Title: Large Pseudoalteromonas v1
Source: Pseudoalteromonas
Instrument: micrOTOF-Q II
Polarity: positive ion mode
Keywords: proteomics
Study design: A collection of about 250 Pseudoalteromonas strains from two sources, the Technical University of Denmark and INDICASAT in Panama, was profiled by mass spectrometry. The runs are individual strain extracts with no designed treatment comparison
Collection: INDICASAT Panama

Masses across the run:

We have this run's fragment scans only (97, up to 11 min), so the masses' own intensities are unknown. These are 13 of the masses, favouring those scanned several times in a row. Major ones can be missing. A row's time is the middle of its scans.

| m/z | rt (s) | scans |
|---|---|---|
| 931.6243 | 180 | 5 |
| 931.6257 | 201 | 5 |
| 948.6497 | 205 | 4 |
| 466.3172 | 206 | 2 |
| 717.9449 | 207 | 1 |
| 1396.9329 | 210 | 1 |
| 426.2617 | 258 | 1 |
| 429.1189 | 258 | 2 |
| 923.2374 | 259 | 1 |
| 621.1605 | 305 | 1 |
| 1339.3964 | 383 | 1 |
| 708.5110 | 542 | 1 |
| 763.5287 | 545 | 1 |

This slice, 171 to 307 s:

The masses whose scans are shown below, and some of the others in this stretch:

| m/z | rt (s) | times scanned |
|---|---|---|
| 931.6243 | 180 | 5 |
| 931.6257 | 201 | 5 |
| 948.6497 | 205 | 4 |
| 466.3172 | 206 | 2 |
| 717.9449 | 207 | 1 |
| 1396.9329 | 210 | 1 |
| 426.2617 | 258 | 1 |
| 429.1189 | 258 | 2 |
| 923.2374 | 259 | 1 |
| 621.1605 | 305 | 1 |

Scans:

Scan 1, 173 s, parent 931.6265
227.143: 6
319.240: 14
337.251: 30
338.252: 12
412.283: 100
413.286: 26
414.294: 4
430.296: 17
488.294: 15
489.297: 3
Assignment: Composition C52H87N2O12+; not identified further. (p = 1.00). Class: Steroids and steroid derivatives.
Annotated peaks: m/z 227.143 C16H19O+; m/z 412.283 C26H38NO3+; m/z 430.296 C26H40NO4+; m/z 488.294 C35H38NO+

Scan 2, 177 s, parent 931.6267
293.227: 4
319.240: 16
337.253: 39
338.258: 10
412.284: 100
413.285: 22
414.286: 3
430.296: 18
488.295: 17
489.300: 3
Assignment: Composition C52H87N2O12+; not identified further. (p = 1.00). Class: Steroids and steroid derivatives.
Annotated peaks: m/z 293.227 C22H29+; m/z 337.253 C24H33O+; m/z 412.284 C26H38NO3+; m/z 430.296 C26H40NO4+; m/z 488.295 C35H38NO+

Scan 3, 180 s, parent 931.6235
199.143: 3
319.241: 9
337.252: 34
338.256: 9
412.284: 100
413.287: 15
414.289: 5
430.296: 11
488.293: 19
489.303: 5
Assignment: Composition C52H87N2O12+; not identified further. (p = 1.00). Class: Steroids and steroid derivatives.
Annotated peaks: m/z 319.241 C24H31+; m/z 412.284 C26H38NO3+; m/z 430.296 C26H40NO4+; m/z 488.293 C35H38NO+

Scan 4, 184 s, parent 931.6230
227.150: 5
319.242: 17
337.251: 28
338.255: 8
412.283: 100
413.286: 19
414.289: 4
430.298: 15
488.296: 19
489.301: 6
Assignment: Composition C52H87N2O12+; not identified further. (p = 1.00). Class: Steroids and steroid derivatives.
Annotated peaks: m/z 319.242 C24H31+; m/z 412.283 C26H38NO3+

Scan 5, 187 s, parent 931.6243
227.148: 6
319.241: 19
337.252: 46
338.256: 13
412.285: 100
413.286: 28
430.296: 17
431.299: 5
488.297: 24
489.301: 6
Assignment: Composition C52H87N2O12+; not identified further. (p = 1.00). Class: Steroids and steroid derivatives.
Annotated peaks: m/z 337.252 C24H33O+; m/z 412.285 C26H38NO3+; m/z 430.296 C26H40NO4+

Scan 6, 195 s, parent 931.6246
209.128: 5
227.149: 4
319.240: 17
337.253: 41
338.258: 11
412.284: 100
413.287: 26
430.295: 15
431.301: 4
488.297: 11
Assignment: Composition C52H87N2O12+; not identified further. (p = 1.00). Class: Steroids and steroid derivatives.
Annotated peaks: m/z 209.128 C11H17N2O2+; m/z 337.253 C24H33O+; m/z 412.284 C26H38NO3+; m/z 430.295 C26H40NO4+; m/z 431.301 C23H43O7+

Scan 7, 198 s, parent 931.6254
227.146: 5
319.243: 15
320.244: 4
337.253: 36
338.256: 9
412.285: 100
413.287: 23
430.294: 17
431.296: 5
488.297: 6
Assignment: Composition C52H87N2O12+; not identified further. (p = 1.00). Class: Steroids and steroid derivatives.
Annotated peaks: m/z 319.243 C24H31+; m/z 337.253 C24H33O+; m/z 412.285 C26H38NO3+; m/z 430.294 C26H40NO4+

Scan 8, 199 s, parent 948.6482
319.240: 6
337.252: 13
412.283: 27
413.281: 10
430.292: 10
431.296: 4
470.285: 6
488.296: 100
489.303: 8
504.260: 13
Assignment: Composition C52H90N3O12+; not identified further. This ion alone may not settle the call. (p = 0.90).
Annotated peaks: m/z 337.252 C24H33O+

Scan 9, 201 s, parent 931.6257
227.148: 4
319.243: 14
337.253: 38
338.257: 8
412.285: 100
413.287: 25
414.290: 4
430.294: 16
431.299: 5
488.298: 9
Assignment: Composition C52H87N2O12+; not identified further. (p = 1.00). Class: Steroids and steroid derivatives.
Annotated peaks: m/z 319.243 C24H31+; m/z 337.253 C24H33O+; m/z 412.285 C26H38NO3+; m/z 430.294 C26H40NO4+

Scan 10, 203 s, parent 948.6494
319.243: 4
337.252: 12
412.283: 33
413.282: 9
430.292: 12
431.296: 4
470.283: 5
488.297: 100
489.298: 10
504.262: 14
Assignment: Composition C52H90N3O12+; not identified further. This ion alone may not settle the call. (p = 0.96).
Annotated peaks: m/z 319.243 C24H31+

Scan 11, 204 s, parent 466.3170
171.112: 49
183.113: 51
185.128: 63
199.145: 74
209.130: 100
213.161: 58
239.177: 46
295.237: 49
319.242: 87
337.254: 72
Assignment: Composition C26H44NO6+; not identified further. Some main peaks are unassigned, so the spectrum may be mixed.

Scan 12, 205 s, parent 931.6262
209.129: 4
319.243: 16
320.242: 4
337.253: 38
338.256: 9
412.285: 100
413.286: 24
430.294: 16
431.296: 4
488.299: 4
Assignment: Composition C52H87N2O12+; not identified further. (p = 1.00). Class: Steroids and steroid derivatives.
Annotated peaks: m/z 319.243 C24H31+; m/z 337.253 C24H33O+; m/z 412.285 C26H38NO3+; m/z 430.294 C26H40NO4+

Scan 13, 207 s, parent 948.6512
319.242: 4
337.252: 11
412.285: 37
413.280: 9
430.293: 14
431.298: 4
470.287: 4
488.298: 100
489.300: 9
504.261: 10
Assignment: Composition C52H90N3O12+; not identified further. This ion alone may not settle the call. (p = 0.97).
Annotated peaks: m/z 319.242 C24H31+

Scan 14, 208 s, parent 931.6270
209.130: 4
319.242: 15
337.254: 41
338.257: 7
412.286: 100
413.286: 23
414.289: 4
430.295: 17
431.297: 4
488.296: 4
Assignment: Composition C52H87N2O12+; not identified further. (p = 1.00). Class: Steroids and steroid derivatives.
Annotated peaks: m/z 209.130 C11H17N2O2+; m/z 319.242 C24H31+; m/z 337.254 C24H33O+; m/z 412.286 C26H38NO3+; m/z 430.295 C26H40NO4+

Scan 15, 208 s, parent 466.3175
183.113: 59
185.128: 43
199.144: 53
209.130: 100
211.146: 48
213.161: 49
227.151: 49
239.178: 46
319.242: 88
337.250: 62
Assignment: Composition C26H44NO6+; not identified further. Some main peaks are unassigned, so the spectrum may be mixed.

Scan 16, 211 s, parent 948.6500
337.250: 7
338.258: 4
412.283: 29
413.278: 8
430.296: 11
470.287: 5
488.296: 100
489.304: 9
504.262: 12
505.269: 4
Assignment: Composition C52H90N3O12+; not identified further. This ion alone may not settle the call. (p = 0.96).
Annotated peaks: m/z 430.296 C26H40NO4+

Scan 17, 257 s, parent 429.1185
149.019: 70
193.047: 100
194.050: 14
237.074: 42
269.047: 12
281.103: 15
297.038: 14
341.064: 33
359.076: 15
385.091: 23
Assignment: Composition C22H21O9+; not identified further. Some main peaks are unassigned, so the spectrum may be mixed.

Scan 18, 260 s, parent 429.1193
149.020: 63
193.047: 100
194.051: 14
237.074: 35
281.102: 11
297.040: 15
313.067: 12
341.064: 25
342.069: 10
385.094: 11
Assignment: Composition C22H21O9+; not identified further. Some main peaks are unassigned, so the spectrum may be mixed.

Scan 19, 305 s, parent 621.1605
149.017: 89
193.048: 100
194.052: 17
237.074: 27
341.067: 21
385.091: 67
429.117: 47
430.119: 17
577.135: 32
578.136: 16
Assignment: Ion formula probably C32H29O13+. (p = 0.57).
Annotated peaks: m/z 237.074 C12H13O5+; m/z 341.067 C18H13O7+; m/z 385.091 C20H17O8+; m/z 429.117 C22H21O9+; m/z 577.135 C30H25O12+

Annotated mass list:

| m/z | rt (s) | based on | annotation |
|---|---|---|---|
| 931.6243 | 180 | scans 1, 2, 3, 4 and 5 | C52H87N2O12+ |
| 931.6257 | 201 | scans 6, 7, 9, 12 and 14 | C52H87N2O12+ |
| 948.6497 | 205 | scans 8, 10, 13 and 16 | probably C52H90N3O12+ |
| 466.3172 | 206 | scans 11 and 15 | probably C26H44NO6+ (the spectrum may be mixed) |
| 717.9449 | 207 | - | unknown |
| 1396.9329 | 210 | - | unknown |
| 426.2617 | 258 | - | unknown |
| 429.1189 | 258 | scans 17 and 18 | probably C22H21O9+ (the spectrum may be mixed) |
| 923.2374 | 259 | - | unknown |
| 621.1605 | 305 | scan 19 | tentatively C32H29O13+ |